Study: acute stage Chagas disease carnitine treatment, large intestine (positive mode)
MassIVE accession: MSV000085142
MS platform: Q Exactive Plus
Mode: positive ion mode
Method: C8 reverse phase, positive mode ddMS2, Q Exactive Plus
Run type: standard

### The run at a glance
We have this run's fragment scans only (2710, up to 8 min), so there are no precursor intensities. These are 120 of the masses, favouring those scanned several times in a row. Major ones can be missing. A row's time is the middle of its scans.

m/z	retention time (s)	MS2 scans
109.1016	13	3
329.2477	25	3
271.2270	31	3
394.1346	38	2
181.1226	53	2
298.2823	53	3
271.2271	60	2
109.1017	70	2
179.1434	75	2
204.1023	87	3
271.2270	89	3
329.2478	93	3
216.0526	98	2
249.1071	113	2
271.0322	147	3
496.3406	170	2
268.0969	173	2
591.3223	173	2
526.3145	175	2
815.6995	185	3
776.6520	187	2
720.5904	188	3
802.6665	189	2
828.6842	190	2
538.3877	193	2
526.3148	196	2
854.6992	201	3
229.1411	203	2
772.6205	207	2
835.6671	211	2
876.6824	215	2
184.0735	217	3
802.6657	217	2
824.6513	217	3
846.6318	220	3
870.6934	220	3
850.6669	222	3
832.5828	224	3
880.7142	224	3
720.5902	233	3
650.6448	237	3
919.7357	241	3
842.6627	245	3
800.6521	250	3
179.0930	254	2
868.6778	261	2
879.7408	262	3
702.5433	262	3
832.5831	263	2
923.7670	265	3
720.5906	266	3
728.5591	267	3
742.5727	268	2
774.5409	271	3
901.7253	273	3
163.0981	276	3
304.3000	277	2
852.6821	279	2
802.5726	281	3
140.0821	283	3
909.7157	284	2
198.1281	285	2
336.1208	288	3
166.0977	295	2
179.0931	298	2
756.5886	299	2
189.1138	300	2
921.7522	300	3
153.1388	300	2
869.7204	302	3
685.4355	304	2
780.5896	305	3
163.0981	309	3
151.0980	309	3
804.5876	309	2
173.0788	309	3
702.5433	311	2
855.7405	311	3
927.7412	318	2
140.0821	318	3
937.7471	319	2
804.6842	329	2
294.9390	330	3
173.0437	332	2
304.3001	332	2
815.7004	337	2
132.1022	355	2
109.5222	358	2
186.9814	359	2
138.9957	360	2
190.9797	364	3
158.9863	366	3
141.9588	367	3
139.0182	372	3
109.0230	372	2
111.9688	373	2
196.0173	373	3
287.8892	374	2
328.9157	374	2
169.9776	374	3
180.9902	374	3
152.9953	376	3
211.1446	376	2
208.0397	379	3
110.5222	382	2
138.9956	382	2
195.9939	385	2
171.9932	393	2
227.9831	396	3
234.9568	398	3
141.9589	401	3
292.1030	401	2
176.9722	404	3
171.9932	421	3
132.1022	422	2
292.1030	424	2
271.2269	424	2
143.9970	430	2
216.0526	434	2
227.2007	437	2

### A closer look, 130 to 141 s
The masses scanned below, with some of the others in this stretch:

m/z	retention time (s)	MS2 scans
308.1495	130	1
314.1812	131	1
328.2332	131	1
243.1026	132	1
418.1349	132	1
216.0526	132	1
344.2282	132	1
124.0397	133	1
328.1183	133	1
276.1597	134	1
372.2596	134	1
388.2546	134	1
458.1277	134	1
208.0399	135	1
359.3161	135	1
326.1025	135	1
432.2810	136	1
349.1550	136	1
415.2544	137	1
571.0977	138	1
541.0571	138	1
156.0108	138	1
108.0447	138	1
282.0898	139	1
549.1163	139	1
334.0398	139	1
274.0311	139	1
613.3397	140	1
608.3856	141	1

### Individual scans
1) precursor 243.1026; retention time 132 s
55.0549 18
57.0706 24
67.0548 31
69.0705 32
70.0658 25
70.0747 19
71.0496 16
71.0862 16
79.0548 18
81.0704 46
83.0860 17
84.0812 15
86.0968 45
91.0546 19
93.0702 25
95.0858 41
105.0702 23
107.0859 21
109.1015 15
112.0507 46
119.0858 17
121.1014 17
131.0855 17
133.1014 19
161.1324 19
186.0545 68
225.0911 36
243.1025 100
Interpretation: Fragments with one fitting formula: 133.1014 C10H13+, 131.0855 C10H11+, 121.1014 C9H13+, 119.0858 C9H11+, 112.0507 C4H6N3O+, 107.0859 C8H11+, 105.0702 C8H9+, 95.0858 C7H11+, 93.0702 C7H9+, 91.0546 C7H7+, 86.0968 C5H12N+, 84.0812 C5H10N+, 81.0704 C6H9+, 79.0548 C6H7+, 71.0862 C5H11+, 71.0496 C4H7O+, 70.0658 C4H8N+, 69.0705 C5H9+, 67.0548 C5H7+.

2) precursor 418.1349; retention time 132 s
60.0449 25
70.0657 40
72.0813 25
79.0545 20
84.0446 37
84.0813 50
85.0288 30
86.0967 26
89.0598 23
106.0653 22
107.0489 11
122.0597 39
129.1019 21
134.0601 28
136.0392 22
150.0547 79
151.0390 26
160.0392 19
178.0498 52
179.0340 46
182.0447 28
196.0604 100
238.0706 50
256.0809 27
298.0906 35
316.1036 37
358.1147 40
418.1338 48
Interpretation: The ion is C17H24NO11+. Confidence 0.99.
Possible structures for C17H25NO12 [M+H-H2O]+ (probability): CC(=O)NC1C(O)CC(O)(C(=O)O)OC1C(OC(C)=O)C(COC(C)=O)OC(C)=O 0.04; CC(=O)NC1C(OC(C)=O)CC(O)(C(=O)O)OC1C(OC(C)=O)C(O)COC(C)=O 0.04; CC(=O)NC1C(OC(C)=O)CC(O)(C(=O)O)OC1C(O)C(COC(C)=O)OC(C)=O 0.03; something else 0.89
Fragment ions: m/z 60.0449 C2H6NO+; m/z 70.0657 C4H8N+; m/z 72.0813 C4H10N+; m/z 79.0545 C6H7+; m/z 84.0446 C4H6NO+; m/z 84.0813 C5H10N+; m/z 85.0288 C4H5O2+; m/z 86.0967 C5H12N+; m/z 89.0598 C4H9O2+; m/z 106.0653 C7H8N+; m/z 107.0489 C7H7O+; m/z 122.0597 C7H8NO+; m/z 134.0601 C8H8NO+; m/z 136.0392 C7H6NO2+; m/z 150.0547 C8H8NO2+; m/z 151.0390 C8H7O3+; m/z 160.0392 C9H6NO2+; m/z 178.0498 C9H8NO3+; m/z 179.0340 C9H7O4+; m/z 182.0447 C8H8NO4+; m/z 196.0604 C9H10NO4+; m/z 238.0706 C11H12NO5+ (C6H12O6 lost); m/z 316.1036 C13H18NO8+ (C4H6O3 lost); m/z 358.1147 C15H20NO9+ (C2H4O2 lost); m/z 418.1338 C17H24NO11+ (precursor)

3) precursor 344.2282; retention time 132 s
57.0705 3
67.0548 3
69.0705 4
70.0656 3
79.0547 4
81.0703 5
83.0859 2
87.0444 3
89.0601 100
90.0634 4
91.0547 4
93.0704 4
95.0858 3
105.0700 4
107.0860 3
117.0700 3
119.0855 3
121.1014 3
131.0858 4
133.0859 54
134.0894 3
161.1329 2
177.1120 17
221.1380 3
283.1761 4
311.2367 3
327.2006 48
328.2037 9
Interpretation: [M+NH4]+ of C14H30O8: heptaethylene glycol, OCCOCCOCCOCCOCCOCCOCCO. Confidence 0.93. Class: Organooxygen compounds.
Possible structures for C14H30O8 [M+NH4]+ (probability): heptaethylene glycol, OCCOCCOCCOCCOCCOCCOCCO 0.93; something else 0.07
Fragment ions: m/z 81.0703 C6H9+; m/z 89.0601 C4H9O2+ from *CCOCCO; m/z 91.0547 C7H7+; m/z 105.0700 C8H9+; m/z 133.0859 C6H13O3+ from *CCOCCOCCO; m/z 177.1120 C8H17O4+ from *CCOCCOCCOCCO

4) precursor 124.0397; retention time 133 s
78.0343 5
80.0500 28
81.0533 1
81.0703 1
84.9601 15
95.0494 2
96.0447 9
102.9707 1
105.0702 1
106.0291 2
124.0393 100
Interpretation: [M+H]+ of C6H5NO2; probably nicotinic acid, O=C(O)c1cccnc1 or a near isomer. Confidence 0.72.
Possible structures for C6H5NO2 [M+H]+ (probability): nicotinic acid, O=C(O)c1cccnc1 0.46; something else 0.54
Fragment ions: m/z 78.0343 C5H4N+ (CH2O2 lost); m/z 80.0500 C5H6N+ (CO2 lost); m/z 96.0447 C5H6NO+ (CO lost); m/z 106.0291 C6H4NO+ (H2O lost); m/z 124.0393 C6H6NO2+ (precursor)

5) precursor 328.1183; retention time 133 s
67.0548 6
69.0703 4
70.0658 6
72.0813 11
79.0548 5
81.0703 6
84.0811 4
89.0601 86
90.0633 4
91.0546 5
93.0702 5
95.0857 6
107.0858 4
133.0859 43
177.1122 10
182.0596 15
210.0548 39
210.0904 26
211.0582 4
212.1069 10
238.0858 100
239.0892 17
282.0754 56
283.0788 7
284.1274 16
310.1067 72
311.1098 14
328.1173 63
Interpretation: Ion C18H18NO5+, likely [M+H]+ of C18H17NO5; structure open. Confidence 0.73.
Fragment ions: m/z 67.0548 C5H7+; m/z 69.0703 C5H9+; m/z 70.0658 C4H8N+; m/z 72.0813 C4H10N+; m/z 79.0548 C6H7+; m/z 81.0703 C6H9+; m/z 84.0811 C5H10N+; m/z 91.0546 C7H7+; m/z 93.0702 C7H9+; m/z 95.0857 C7H11+; m/z 182.0596 C12H8NO+ (C6H10O4 lost); m/z 210.0548 C13H8NO2+ (C5H10O3 lost); m/z 212.1069 C14H14NO+ (C4H4O4 lost); m/z 238.0858 C15H12NO2+ (C3H6O3 lost); m/z 328.1173 C18H18NO5+ (precursor)

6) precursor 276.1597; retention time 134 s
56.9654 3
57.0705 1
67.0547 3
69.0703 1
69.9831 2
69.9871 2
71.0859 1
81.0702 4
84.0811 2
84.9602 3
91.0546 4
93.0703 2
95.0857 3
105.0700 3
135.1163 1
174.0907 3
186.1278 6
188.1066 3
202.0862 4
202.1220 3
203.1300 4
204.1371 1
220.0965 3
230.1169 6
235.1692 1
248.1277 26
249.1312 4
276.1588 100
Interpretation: Ion C16H22NO3+, likely [M+H]+ of C16H21NO3; structure open. Confidence 0.82.
Fragment ions: m/z 57.0705 C4H9+; m/z 67.0547 C5H7+; m/z 69.0703 C5H9+; m/z 71.0859 C5H11+; m/z 81.0702 C6H9+ (C10H13NO3 lost); m/z 84.0811 C5H10N+ (C11H12O3 lost); m/z 91.0546 C7H7+ (C9H15NO3 lost); m/z 93.0703 C7H9+ (C9H13NO3 lost); m/z 95.0857 C7H11+ (C9H11NO3 lost); m/z 105.0700 C8H9+ (C8H13NO3 lost); m/z 135.1163 C10H15+ (C6H7NO3 lost); m/z 174.0907 C11H12NO+ (C5H10O2 lost); m/z 186.1278 C13H16N+ (C3H6O3 lost); m/z 188.1066 C12H14NO+ (C4H8O2 lost); m/z 202.0862 C12H12NO2+ (C4H10O lost); m/z 203.1300 C13H17NO+•; m/z 220.0965 C12H14NO3+ (C4H8 lost); m/z 248.1277 C14H18NO3+ (C2H4 lost); m/z 276.1588 C16H22NO3+ (precursor)

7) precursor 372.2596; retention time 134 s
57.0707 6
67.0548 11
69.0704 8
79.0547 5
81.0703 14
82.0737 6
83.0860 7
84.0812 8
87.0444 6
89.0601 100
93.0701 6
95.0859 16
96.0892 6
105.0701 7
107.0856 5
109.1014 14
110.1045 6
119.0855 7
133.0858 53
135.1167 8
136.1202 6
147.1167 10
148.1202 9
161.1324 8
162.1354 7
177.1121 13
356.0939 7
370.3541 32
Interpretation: Fragments with one fitting formula: 161.1324 C12H17+, 147.1167 C11H15+, 135.1167 C10H15+, 133.0858 C6H13O3+, 119.0855 C9H11+, 109.1014 C8H13+, 107.0856 C8H11+, 105.0701 C8H9+, 95.0859 C7H11+, 93.0701 C7H9+, 89.0601 C4H9O2+, 87.0444 C4H7O2+, 84.0812 C5H10N+, 83.0860 C6H11+, 81.0703 C6H9+, 79.0547 C6H7+, 69.0704 C5H9+, 67.0548 C5H7+.

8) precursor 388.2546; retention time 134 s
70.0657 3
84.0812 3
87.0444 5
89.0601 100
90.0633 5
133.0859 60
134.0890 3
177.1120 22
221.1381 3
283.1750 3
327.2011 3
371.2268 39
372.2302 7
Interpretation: [M+NH4]+ of C16H34O9: Octaethylene glycol, OCCOCCOCCOCCOCCOCCOCCOCCO. Confidence 0.90. Class: Organooxygen compounds.
Possible structures for C16H34O9 [M+NH4]+ (probability): Octaethylene glycol, OCCOCCOCCOCCOCCOCCOCCOCCO 0.90; something else 0.10
Fragment ions: m/z 87.0444 C4H7O2+; m/z 89.0601 C4H9O2+ from *CCOCCO; m/z 133.0859 C6H13O3+ from *CCOCCOCCO; m/z 177.1120 C8H17O4+ from *CCOCCOCCOCCO

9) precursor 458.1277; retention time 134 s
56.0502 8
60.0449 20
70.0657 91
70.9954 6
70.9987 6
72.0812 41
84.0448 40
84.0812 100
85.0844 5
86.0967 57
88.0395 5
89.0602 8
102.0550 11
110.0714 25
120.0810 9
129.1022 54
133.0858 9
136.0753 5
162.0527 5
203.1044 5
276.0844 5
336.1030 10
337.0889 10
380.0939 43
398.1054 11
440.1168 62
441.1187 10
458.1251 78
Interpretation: Losses from the precursor: H2O to 440.1168. Fragments with one fitting formula: 133.0858 C6H13O3+, 129.1022 C6H13N2O+, 120.0810 C8H10N+, 110.0714 C5H8N3+, 102.0550 C4H8NO2+, 89.0602 C4H9O2+, 86.0967 C5H12N+, 84.0812 C5H10N+, 84.0448 C4H6NO+, 72.0812 C4H10N+, 70.0657 C4H8N+, 60.0449 C2H6NO+.

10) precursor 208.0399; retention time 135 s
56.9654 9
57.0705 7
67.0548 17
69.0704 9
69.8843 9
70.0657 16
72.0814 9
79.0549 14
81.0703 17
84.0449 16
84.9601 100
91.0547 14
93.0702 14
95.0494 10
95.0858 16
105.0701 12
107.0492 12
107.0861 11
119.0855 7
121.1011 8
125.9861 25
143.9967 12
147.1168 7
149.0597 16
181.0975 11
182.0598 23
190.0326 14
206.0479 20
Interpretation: Fragments with one fitting formula: 84.0449 C4H6NO+, 72.0814 C4H10N+, 70.0657 C4H8N+, 57.0705 C4H9+.

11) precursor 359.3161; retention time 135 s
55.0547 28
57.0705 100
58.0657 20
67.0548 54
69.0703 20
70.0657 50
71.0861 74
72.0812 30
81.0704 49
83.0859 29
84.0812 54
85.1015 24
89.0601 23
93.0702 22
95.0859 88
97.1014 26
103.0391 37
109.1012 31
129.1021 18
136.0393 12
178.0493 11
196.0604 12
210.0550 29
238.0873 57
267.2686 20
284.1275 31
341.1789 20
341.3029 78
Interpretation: Fragments with one fitting formula: 136.0393 C7H6NO2+, 129.1021 C6H13N2O+, 109.1012 C8H13+, 103.0391 C4H7O3+, 97.1014 C7H13+, 95.0859 C7H11+, 93.0702 C7H9+, 89.0601 C4H9O2+, 85.1015 C6H13+, 84.0812 C5H10N+, 83.0859 C6H11+, 81.0704 C6H9+, 72.0812 C4H10N+, 71.0861 C5H11+, 70.0657 C4H8N+, 69.0703 C5H9+, 67.0548 C5H7+, 58.0657 C3H8N+, 55.0547 C4H7+.

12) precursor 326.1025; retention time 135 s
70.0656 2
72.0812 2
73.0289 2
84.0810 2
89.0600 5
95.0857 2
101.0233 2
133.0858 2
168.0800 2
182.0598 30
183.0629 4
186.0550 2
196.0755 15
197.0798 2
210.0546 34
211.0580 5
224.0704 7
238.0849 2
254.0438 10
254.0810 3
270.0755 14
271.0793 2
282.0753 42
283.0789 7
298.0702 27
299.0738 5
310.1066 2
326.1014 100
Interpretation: Ion C18H16NO5+, likely [M+H]+ of C18H15NO5; structure open.

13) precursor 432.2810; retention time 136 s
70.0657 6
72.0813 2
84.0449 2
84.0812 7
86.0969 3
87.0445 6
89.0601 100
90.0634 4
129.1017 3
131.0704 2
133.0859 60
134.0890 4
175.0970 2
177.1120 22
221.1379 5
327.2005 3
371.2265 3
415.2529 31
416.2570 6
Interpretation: [M+NH4]+ of C18H38O10, probably Nonaethylene glycol, OCCOCCOCCOCCOCCOCCOCCOCCOCCO. Confidence 0.87. Class: Organooxygen compounds.
Possible structures for C18H38O10 [M+NH4]+ (probability): Nonaethylene glycol, OCCOCCOCCOCCOCCOCCOCCOCCOCCO 0.87; something else 0.13
Fragment ions: m/z 87.0445 C4H7O2+; m/z 89.0601 C4H9O2+ from *CCOCCO; m/z 133.0859 C6H13O3+ from *CCOCCOCCO; m/z 177.1120 C8H17O4+ from *CCOCCOCCOCCO; m/z 221.1379 C10H21O5+ from *CCOCCOCCOCCOCCO

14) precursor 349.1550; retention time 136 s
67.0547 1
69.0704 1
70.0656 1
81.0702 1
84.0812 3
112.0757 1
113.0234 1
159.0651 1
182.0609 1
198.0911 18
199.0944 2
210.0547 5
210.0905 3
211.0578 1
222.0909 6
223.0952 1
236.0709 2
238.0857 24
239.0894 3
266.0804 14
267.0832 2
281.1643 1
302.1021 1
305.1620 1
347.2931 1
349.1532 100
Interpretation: Fragments with one fitting formula: 84.0812 C5H10N+, 69.0704 C5H9+.

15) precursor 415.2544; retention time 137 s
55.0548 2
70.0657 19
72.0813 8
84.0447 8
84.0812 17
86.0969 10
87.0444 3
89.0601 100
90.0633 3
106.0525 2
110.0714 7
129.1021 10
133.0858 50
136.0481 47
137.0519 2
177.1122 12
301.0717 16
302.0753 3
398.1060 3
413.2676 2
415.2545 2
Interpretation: Appears at about the same time as scan 13, and together they fit one molecule, C18H38O10, as [M+NH4]+ there and [M+H]+ here. Going by this scan only: Fragments with one fitting formula: 133.0858 C6H13O3+, 129.1021 C6H13N2O+, 110.0714 C5H8N3+, 89.0601 C4H9O2+, 86.0969 C5H12N+, 84.0812 C5H10N+, 84.0447 C4H6NO+, 72.0813 C4H10N+, 70.0657 C4H8N+.

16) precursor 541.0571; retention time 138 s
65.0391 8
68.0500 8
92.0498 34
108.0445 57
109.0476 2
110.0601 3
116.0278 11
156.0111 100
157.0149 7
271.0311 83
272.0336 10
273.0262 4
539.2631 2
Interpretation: Possibly a dimer of the ion at 271.0311. Fragments with one fitting formula: 108.0445 C6H6NO+, 92.0498 C6H6N+, 68.0500 C4H6N+, 65.0391 C5H5+.

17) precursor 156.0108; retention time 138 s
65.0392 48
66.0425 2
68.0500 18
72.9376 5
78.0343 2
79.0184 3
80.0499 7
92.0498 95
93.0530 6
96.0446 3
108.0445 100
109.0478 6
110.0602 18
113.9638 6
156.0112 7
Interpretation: The ion is C6H6NO2S+. Confidence 1.00.
Fragment ions: m/z 65.0392 C5H5+ (CHNO2S lost); m/z 68.0500 C4H6N+ (C2O2S lost); m/z 80.0499 C5H6N+ (CO2S lost); m/z 92.0498 C6H6N+ (O2S lost); m/z 108.0445 C6H6NO+ (OS lost); m/z 113.9638 C3NO2S+ (C3H6 lost); m/z 156.0112 C6H6NO2S+ (precursor)

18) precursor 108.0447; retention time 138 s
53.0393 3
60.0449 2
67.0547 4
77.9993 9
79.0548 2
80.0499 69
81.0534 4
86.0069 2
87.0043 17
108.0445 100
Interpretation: The ion is C6H6NO+. Possibly formed in the source. Confidence 0.98.
Fragment ions: m/z 53.0393 C4H5+ (C2HNO lost); m/z 80.0499 C5H6N+ (CO lost); m/z 108.0445 C6H6NO+ (precursor)

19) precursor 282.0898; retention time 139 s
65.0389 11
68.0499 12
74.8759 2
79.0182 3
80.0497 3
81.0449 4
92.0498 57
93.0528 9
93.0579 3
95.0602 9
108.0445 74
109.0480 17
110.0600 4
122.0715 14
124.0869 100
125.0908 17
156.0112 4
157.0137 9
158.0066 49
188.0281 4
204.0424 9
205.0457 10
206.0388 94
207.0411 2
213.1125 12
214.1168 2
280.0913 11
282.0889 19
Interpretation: Fragments with one fitting formula: 124.0869 C6H10N3+, 122.0715 C6H8N3+, 108.0445 C6H6NO+, 95.0602 C5H7N2+, 92.0498 C6H6N+, 68.0499 C4H6N+, 65.0389 C5H5+.

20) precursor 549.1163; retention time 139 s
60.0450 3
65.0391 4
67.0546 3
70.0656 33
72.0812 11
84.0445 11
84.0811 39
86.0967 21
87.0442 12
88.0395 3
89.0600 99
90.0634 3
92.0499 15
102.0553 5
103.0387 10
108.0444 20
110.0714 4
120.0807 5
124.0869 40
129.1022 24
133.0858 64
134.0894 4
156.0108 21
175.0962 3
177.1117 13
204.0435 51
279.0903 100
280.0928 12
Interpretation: Fragments with one fitting formula: 133.0858 C6H13O3+, 129.1022 C6H13N2O+, 124.0869 C6H10N3+, 108.0444 C6H6NO+, 103.0387 C4H7O3+, 92.0499 C6H6N+, 89.0600 C4H9O2+, 87.0442 C4H7O2+, 86.0967 C5H12N+, 84.0811 C5H10N+, 84.0445 C4H6NO+, 72.0812 C4H10N+, 70.0656 C4H8N+.

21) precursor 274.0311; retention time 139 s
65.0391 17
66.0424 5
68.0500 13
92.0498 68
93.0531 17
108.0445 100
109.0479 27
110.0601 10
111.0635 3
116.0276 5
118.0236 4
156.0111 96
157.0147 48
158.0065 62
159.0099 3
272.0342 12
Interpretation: Fragments with one fitting formula: 108.0445 C6H6NO+, 92.0498 C6H6N+, 68.0500 C4H6N+, 65.0391 C5H5+.

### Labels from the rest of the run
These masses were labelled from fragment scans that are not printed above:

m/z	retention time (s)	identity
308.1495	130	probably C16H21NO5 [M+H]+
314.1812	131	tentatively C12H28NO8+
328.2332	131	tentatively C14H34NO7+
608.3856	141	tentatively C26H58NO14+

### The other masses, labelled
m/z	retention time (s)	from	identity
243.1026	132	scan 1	unknown
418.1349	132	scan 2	C17H24NO11+
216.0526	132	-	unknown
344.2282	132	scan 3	heptaethylene glycol, C14H30O8 [M+NH4]+, usually a lab contaminant
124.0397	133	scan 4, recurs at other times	likely nicotinic acid or an isomer, C6H5NO2 [M+H]+ (perhaps background, or a peak's tail)
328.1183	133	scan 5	probably C18H17NO5 [M+H]+
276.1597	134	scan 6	probably C16H21NO3 [M+H]+
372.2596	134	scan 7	unknown
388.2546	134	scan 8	Octaethylene glycol, C16H34O9 [M+NH4]+, usually a lab contaminant
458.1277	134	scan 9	unknown
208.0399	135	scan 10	unknown
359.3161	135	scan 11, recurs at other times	unknown (perhaps background, or a peak's tail)
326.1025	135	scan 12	probably C18H15NO5 [M+H]+
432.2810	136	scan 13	likely Nonaethylene glycol, C18H38O10 [M+NH4]+, usually a lab contaminant
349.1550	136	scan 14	unknown
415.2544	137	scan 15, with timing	probably [M+H]+ of the molecule that gives 432.2810 (likely Nonaethylene glycol), usually a lab contaminant
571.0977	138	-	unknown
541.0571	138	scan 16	unknown
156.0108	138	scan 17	C6H6NO2S+
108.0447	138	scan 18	probably C6H6NO+
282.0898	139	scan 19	unknown
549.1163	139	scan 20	unknown
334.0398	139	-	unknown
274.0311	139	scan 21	unknown
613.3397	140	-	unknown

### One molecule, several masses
- At 136 s, 2 masses probably come from one molecule, likely Nonaethylene glycol (C18H38O10), usually a lab contaminant: 432.2810 [M+NH4]+ and 415.2544 [M+H]+.